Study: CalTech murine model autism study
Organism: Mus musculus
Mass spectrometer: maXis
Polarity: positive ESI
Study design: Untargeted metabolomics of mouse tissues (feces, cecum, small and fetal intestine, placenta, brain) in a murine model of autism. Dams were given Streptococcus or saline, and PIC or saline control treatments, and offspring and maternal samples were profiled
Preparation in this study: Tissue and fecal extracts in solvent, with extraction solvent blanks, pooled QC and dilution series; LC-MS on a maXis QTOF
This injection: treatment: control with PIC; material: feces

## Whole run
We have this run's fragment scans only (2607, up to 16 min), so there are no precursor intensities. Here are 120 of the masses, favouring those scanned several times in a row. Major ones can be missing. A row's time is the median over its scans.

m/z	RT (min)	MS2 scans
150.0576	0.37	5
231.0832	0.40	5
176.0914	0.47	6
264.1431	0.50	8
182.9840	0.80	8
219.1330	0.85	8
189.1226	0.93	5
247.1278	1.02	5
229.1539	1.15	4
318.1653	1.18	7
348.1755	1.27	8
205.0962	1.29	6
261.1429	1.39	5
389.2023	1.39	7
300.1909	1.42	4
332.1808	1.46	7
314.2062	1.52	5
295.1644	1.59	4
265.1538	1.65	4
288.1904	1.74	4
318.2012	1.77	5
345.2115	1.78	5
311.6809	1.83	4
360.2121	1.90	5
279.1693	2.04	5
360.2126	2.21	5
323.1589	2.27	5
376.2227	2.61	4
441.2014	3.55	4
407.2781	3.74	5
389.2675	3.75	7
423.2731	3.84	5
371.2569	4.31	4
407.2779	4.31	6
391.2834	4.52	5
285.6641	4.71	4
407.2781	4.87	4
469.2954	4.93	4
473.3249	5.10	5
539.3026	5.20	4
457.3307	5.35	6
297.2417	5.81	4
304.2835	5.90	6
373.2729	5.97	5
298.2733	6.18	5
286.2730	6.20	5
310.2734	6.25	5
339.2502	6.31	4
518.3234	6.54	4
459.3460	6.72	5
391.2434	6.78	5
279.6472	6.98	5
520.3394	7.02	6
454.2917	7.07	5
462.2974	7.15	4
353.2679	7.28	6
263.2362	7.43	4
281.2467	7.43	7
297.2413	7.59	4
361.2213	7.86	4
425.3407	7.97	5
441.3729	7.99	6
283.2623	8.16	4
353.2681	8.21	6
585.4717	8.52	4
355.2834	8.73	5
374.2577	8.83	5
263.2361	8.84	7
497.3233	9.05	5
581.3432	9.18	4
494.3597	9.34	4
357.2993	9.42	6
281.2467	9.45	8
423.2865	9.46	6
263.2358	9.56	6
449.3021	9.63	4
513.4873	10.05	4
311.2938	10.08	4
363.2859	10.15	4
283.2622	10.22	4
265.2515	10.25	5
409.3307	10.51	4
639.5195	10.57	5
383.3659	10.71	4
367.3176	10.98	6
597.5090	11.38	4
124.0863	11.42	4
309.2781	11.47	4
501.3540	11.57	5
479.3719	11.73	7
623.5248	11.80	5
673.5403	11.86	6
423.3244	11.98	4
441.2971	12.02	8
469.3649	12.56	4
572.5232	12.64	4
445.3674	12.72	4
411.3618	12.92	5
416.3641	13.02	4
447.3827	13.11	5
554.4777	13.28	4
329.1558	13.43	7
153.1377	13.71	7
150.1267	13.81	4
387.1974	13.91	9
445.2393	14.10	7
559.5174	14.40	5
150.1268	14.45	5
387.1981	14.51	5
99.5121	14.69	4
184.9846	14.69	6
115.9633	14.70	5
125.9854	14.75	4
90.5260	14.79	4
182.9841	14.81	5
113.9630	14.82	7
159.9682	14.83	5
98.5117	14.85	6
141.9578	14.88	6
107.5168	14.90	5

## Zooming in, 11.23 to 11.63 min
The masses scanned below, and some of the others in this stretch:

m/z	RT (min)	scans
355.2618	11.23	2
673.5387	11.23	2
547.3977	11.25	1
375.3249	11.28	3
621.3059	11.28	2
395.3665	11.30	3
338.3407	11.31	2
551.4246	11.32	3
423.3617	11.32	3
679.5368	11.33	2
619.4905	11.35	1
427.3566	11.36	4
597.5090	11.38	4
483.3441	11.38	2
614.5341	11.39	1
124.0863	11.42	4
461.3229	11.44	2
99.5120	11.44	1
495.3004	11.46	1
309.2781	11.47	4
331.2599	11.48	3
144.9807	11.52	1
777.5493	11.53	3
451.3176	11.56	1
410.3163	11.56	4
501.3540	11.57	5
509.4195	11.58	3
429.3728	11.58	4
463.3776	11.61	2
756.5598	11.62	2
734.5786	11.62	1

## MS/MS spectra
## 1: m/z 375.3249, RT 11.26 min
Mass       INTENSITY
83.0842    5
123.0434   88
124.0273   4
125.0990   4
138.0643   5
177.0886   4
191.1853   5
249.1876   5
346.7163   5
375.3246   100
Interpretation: Best ion formula, uncertain: C25H43O2+.
Peak formulas, by exact mass: 83.0842 C6H11+; 123.0434 C7H7O2+; 375.3246 C25H43O2+ (precursor)

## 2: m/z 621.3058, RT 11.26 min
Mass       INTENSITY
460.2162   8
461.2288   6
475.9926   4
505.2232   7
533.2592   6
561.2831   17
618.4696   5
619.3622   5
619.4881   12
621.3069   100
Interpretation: Best ion formula, uncertain: C37H41N4O5+. Class: Tetrapyrroles and derivatives.
Candidates, with the chance of each: 0.14 C=Cc1c(C)c2cc3nc(c4c5[nH]c(cc6nc(cc1[nH]2)C(C)=C6CC)c(C)c5C(=C)C4(O)C(=O)OC)C(CCC(=O)OCC)C3 as [M+H]+; 0.04 C=Cc1c(C)c2cc3nc(c(CC(=O)OC)c4nc(cc5[nH]c(cc1[nH]2)c(C)c5CC)C(C)=C4C(=O)OC)C(CCC(=O)OC)C3C as [M+H-H2O]+; 0.82 not listed
Peak formulas, by exact mass: 461.2288 C29H33O5+; 561.2831 C35H37N4O3+ loss of C2H4O2; 621.3069 C37H41N4O5+ (precursor)

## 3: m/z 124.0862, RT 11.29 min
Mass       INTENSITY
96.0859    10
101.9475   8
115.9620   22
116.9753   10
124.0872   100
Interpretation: Best ion formula, uncertain: C6H10N3+.

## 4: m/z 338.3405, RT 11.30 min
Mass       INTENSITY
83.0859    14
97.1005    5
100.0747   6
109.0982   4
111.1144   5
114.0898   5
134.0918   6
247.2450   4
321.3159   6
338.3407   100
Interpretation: Likely the lipid FA 22:1 amide (C22H43NO, [M+H]+).

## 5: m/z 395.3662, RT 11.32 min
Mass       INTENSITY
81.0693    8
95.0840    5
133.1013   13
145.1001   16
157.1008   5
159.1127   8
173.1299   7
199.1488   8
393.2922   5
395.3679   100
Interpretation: Low-mass fragments fit 157.1008 C12H13+, 145.1001 C11H13+, 133.1013 C10H13+, 81.0693 C6H9+. Formula candidates: C29H47+, score 0.47. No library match.

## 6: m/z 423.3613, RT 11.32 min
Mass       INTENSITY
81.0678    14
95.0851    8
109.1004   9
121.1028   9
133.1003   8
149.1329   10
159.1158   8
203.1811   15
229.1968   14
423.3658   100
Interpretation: Low-mass fragments fit 159.1158 C12H15+, 133.1003 C10H13+, 109.1004 C8H13+, 95.0851 C7H11+. Formula: undetermined. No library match.

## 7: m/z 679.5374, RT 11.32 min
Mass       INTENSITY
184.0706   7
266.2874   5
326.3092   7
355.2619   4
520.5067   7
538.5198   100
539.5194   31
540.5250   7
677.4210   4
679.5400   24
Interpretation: Ion formula C36H76N2O7P+; adduct and structure open. Class: Organic phosphoric acids and derivatives.
Peak formulas, by exact mass: 520.5067 C34H66NO2+; 679.5400 C36H76N2O7P+ (precursor)

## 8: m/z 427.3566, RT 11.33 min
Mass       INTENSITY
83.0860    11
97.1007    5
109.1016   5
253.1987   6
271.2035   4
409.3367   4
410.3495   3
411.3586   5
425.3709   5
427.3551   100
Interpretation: Best ion formula, uncertain: C29H47O2+.

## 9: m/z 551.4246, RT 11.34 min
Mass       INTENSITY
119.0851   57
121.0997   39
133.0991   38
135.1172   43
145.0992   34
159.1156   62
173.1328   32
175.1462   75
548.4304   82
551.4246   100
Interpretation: Best ion formula, uncertain: C40H55O+. Much of the strong signal is not assigned to this ion.

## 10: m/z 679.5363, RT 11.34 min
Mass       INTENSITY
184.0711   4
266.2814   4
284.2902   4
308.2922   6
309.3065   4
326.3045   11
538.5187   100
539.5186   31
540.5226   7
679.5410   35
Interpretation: A weak lead: PE-Cer 34:0;O3, C36H75N2O7P, [M+H]+.
Peak formulas, by exact mass: 308.2922 C20H38NO+; 326.3045 C20H40NO2+; 538.5187 C34H68NO3+; 679.5410 C36H76N2O7P+ (precursor)

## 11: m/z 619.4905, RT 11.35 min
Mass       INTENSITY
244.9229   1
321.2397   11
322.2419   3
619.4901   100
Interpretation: Best ion formula, uncertain: C36H68NaO6+. A better scan would help confirm this.

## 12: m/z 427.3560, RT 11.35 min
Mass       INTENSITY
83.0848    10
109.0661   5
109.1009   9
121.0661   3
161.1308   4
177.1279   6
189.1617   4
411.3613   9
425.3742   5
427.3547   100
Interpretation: Ion formula C29H47O2+; adduct and structure open.

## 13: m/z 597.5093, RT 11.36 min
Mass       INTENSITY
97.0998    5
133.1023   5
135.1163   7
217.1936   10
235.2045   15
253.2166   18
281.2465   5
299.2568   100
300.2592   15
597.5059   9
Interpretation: Best ion formula, uncertain: C36H69O6+.
Peak formulas, by exact mass: 97.0998 C7H13+; 135.1163 C10H15+; 217.1936 C16H25+; 235.2045 C16H27O+; 281.2465 C18H33O2+; 299.2568 C18H35O3+; 597.5059 C36H69O6+ (precursor)

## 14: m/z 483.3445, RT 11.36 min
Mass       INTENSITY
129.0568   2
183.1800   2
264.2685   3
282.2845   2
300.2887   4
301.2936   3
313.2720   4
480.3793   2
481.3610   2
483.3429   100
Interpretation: Best ion formula, uncertain: C31H47O4+.

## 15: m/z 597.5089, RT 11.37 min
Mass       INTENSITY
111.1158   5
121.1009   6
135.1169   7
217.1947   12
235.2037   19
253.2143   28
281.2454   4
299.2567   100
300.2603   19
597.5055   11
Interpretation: Best ion formula, uncertain: C36H69O6+.
Peak formulas, by exact mass: 111.1158 C8H15+; 121.1009 C9H13+; 135.1169 C10H15+; 217.1947 C16H25+; 235.2037 C16H27O+; 253.2143 C16H29O2+; 281.2454 C18H33O2+; 299.2567 C18H35O3+; 597.5055 C36H69O6+ (precursor)

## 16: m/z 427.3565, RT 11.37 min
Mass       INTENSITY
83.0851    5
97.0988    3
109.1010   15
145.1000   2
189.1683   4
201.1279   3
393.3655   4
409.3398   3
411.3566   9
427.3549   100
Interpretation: Ion formula C29H47O2+; adduct and structure open.

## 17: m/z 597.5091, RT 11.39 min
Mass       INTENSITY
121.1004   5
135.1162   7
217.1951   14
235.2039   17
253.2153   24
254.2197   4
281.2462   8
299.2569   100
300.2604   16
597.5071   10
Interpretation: Best ion formula, uncertain: C36H69O6+.
Peak formulas, by exact mass: 121.1004 C9H13+; 135.1162 C10H15+; 235.2039 C16H27O+; 253.2153 C16H29O2+; 281.2462 C18H33O2+; 299.2569 C18H35O3+; 597.5071 C36H69O6+ (precursor)

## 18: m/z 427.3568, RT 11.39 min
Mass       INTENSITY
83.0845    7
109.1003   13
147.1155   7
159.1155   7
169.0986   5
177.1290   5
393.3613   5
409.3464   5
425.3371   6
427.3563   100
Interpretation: Best ion formula, uncertain: C29H47O2+.

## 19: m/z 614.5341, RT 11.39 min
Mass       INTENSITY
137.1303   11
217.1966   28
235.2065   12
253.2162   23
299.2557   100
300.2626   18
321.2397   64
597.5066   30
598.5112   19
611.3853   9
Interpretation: Best ion formula, uncertain: C36H72NO6+. This ion alone may not settle the call.
Peak formulas, by exact mass: 253.2162 C16H29O2+; 299.2557 C18H35O3+; 321.2397 C20H33O3+; 597.5066 C36H69O6+ loss of NH3

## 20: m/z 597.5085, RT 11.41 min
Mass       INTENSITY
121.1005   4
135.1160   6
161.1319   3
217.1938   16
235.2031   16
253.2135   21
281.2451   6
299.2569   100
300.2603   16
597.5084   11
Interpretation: Best ion formula, uncertain: C36H69O6+.
Peak formulas, by exact mass: 121.1005 C9H13+; 135.1160 C10H15+; 217.1938 C16H25+; 281.2451 C18H33O2+; 299.2569 C18H35O3+; 597.5084 C36H69O6+ (precursor)

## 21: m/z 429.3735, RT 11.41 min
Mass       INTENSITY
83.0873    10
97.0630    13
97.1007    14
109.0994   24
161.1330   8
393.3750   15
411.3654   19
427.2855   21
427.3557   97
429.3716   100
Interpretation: Best ion formula, uncertain: C29H49O2+. A better scan would help confirm this.

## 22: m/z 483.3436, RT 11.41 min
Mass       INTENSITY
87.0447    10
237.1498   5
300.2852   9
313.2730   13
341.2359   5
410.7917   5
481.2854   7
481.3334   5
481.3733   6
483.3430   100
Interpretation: Formula: undetermined. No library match.

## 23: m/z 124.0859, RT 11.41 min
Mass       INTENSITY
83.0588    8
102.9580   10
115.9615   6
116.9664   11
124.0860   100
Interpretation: Best ion formula, uncertain: C6H10N3+. A better scan would help confirm this.

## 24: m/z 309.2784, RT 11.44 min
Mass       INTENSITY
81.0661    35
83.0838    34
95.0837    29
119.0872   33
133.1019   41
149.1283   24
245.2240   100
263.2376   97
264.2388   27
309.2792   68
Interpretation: Formula: undetermined. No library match.

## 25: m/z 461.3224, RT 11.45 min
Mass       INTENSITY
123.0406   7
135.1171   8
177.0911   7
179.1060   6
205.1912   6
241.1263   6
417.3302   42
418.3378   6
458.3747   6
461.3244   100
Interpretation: Formula: undetermined. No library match.

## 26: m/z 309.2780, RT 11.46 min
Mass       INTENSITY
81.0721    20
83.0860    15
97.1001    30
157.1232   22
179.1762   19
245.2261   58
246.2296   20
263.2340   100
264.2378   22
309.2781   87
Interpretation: Ion formula C20H37O2+; adduct and structure open. A better scan would help confirm this.

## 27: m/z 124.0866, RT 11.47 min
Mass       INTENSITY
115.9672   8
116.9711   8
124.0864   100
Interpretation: Best ion formula, uncertain: C6H10N3+. A better scan would help confirm this.

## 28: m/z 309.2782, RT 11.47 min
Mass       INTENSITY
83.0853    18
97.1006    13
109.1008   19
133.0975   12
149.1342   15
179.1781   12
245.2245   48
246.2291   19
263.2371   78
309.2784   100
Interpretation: Ion formula C20H37O2+; adduct and structure open. A better scan would help confirm this.

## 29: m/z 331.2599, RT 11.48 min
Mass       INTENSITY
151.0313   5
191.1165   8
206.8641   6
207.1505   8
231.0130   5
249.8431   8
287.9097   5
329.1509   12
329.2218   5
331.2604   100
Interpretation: Ion formula C20H36NaO2+; adduct and structure open. This ion alone may not settle the call.

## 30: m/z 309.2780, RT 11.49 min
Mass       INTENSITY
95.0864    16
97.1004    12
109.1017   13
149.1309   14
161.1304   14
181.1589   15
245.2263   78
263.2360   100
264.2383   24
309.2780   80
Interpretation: Best ion formula, uncertain: C20H37O2+. A better scan would help confirm this.
Peak formulas, by exact mass: 97.1004 C7H13+; 149.1309 C11H17+; 245.2263 C18H29+; 263.2360 C18H31O+ loss of C2H6O; 309.2780 C20H37O2+ (precursor)

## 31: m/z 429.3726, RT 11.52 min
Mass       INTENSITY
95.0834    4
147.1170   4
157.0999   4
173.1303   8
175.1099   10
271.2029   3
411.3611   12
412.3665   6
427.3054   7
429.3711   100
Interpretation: Best ion formula, uncertain: C29H49O2+.

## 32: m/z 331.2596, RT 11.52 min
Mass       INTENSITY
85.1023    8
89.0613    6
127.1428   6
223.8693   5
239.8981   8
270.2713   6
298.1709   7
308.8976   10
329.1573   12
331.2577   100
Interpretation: Ion formula C20H36NaO2+; adduct and structure open. This ion alone may not settle the call.

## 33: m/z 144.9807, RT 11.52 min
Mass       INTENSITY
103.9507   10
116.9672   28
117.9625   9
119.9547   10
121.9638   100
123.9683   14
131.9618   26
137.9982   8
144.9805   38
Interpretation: Likely inorganic or metal-containing ion.

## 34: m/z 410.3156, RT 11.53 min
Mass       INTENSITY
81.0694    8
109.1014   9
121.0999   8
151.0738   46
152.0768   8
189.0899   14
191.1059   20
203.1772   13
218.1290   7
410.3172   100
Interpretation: Low-mass fragments fit 121.0999 C9H13+, 109.1014 C8H13+, 81.0694 C6H9+. Formula: undetermined. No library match.

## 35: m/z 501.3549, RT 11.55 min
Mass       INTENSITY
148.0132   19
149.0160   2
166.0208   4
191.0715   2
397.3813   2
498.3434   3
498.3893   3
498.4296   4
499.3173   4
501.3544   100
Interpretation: Best ion formula, uncertain: C29H50NaO5+. This ion alone may not settle the call.

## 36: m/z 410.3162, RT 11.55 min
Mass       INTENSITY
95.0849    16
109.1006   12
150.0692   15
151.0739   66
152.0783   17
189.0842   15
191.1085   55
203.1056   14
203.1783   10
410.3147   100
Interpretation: Low-mass fragments fit 109.1006 C8H13+, 95.0849 C7H11+. Formula: undetermined. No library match.

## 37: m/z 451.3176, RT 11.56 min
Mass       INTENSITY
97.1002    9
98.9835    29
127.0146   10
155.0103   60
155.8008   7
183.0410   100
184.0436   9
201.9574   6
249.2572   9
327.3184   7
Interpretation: Low-mass fragments fit 97.1002 C7H13+. Formula candidates: C23H48O6P+, score 0.43. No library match.

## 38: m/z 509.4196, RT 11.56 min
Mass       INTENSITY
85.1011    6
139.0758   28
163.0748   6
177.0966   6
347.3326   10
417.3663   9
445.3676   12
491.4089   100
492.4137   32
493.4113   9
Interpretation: Best ion formula, uncertain: C31H57O5+.
Peak formulas, by exact mass: 85.1011 C6H13+; 163.0748 C10H11O2+; 445.3676 C29H49O3+; 491.4089 C31H55O4+ loss of H2O

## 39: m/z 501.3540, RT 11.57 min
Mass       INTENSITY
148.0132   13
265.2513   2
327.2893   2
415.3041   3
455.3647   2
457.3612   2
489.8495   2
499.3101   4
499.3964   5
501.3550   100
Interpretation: Best ion formula, uncertain: C29H50NaO5+. This ion alone may not settle the call.

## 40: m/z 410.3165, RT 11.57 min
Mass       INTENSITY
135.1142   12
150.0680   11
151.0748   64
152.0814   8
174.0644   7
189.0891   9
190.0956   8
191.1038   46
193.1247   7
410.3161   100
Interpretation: Formula: undetermined. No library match.

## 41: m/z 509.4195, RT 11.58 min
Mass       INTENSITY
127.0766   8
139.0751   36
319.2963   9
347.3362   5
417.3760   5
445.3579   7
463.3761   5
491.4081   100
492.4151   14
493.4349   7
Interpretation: Best ion formula, uncertain: C31H57O5+.
Peak formulas, by exact mass: 139.0751 C8H11O2+; 463.3761 C29H51O4+ loss of C2H6O; 491.4081 C31H55O4+ loss of H2O; 492.4151 C31H56O4+•

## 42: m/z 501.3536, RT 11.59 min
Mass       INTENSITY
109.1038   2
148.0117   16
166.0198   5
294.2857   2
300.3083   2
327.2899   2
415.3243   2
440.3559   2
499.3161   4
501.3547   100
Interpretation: Best ion formula, uncertain: C29H50NaO5+. This ion alone may not settle the call.

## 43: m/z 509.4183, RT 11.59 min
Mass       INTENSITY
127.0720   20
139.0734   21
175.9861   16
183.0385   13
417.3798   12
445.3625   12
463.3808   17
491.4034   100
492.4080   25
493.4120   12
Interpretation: Ion formula C31H57O5+; adduct and structure open. A better scan would help confirm this. Much of the strong signal is not assigned to this ion.

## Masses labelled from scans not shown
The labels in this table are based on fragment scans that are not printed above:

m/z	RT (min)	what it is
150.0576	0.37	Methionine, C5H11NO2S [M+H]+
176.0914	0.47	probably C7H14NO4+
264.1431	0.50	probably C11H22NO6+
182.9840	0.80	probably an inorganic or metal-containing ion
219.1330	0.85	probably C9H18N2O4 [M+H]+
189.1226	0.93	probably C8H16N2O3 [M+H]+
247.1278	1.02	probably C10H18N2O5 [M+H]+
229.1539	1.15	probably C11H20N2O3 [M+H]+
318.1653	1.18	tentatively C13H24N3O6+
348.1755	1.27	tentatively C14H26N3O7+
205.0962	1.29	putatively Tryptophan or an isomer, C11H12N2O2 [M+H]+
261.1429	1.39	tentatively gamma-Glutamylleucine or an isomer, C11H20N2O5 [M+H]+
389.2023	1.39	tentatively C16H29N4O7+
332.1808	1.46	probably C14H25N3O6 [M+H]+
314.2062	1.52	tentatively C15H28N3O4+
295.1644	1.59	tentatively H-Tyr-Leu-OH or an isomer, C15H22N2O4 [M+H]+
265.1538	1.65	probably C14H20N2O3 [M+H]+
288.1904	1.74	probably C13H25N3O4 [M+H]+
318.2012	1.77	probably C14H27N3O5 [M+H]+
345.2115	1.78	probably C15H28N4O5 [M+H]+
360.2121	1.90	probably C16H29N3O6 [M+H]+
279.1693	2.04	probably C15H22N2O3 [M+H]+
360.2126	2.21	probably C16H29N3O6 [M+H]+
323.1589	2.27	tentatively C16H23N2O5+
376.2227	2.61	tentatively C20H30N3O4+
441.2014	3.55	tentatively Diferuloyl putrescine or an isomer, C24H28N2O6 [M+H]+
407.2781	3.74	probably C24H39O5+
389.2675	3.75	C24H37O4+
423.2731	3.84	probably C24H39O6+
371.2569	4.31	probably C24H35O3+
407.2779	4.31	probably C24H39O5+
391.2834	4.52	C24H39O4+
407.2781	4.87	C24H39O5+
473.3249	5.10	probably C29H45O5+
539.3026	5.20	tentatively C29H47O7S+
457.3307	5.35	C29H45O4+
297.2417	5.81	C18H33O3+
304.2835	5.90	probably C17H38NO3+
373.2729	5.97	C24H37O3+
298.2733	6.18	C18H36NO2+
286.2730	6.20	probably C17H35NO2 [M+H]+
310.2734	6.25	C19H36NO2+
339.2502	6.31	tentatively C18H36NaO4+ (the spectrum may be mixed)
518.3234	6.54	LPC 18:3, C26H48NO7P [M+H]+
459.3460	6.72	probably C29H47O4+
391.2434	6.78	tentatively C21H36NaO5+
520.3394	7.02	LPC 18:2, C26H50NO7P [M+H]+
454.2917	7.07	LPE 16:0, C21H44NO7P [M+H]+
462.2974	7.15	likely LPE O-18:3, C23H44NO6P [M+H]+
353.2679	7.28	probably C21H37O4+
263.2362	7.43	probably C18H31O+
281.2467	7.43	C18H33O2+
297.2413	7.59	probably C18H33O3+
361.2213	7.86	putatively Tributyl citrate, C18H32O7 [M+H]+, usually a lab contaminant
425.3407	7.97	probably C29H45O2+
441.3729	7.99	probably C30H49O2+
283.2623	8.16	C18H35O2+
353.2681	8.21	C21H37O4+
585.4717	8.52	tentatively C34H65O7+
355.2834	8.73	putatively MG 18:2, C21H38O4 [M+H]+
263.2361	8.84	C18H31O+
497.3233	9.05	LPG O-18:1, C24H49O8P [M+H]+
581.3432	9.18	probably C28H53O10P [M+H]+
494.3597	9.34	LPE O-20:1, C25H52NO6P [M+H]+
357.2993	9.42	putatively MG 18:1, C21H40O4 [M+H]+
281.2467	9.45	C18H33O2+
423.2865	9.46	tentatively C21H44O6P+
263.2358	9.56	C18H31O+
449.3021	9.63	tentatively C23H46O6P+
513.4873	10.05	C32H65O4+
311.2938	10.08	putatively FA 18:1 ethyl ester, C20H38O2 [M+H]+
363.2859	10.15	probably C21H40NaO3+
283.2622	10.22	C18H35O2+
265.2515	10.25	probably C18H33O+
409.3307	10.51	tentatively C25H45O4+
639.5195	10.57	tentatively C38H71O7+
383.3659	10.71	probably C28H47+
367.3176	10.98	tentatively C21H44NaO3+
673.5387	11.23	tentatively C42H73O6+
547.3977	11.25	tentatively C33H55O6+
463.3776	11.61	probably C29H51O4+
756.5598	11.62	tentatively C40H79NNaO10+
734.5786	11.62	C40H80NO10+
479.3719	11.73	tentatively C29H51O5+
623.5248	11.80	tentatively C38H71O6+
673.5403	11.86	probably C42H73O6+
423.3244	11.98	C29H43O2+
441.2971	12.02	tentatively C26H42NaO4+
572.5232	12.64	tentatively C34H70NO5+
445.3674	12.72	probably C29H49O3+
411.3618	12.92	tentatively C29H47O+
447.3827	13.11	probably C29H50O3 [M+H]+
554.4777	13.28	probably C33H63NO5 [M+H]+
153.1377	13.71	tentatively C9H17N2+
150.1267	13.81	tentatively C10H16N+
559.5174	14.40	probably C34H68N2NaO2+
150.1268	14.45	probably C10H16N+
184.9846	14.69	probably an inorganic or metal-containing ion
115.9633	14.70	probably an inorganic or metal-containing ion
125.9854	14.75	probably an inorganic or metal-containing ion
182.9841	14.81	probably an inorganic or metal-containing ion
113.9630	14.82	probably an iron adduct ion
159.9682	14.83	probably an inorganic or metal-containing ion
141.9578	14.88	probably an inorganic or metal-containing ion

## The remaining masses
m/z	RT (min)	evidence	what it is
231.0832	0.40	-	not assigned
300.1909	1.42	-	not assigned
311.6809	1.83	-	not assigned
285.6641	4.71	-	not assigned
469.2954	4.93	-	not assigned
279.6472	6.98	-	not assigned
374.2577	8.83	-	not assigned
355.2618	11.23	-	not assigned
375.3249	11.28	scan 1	tentatively C25H43O2+
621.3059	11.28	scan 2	tentatively C37H41N4O5+
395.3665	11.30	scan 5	not assigned
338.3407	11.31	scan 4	likely FA 22:1 amide, C22H43NO [M+H]+, usually a lab contaminant
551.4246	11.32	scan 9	tentatively C40H55O+ (the spectrum may be mixed)
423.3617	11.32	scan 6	not assigned
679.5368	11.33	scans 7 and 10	tentatively PE-Cer 34:0;O3, C36H75N2O7P [M+H]+
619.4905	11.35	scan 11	tentatively C36H68NaO6+
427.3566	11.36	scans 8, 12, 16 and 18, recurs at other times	tentatively C29H47O2+ (perhaps background, or a peak's tail)
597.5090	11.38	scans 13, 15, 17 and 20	tentatively C36H69O6+
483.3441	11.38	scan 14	tentatively C31H47O4+
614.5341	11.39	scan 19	tentatively C36H72NO6+
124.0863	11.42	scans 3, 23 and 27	tentatively C6H10N3+
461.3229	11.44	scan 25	not assigned
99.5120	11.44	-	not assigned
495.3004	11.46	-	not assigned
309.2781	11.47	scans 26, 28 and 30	probably C20H37O2+
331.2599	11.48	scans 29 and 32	probably C20H36NaO2+
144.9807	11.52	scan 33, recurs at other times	probably an inorganic or metal-containing ion (perhaps background, or a peak's tail)
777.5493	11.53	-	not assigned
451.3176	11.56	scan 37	not assigned
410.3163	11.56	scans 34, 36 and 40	not assigned
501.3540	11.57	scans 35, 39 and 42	tentatively C29H50NaO5+
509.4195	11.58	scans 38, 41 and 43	tentatively C31H57O5+
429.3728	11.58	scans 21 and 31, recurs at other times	tentatively C29H49O2+ (perhaps background, or a peak's tail)
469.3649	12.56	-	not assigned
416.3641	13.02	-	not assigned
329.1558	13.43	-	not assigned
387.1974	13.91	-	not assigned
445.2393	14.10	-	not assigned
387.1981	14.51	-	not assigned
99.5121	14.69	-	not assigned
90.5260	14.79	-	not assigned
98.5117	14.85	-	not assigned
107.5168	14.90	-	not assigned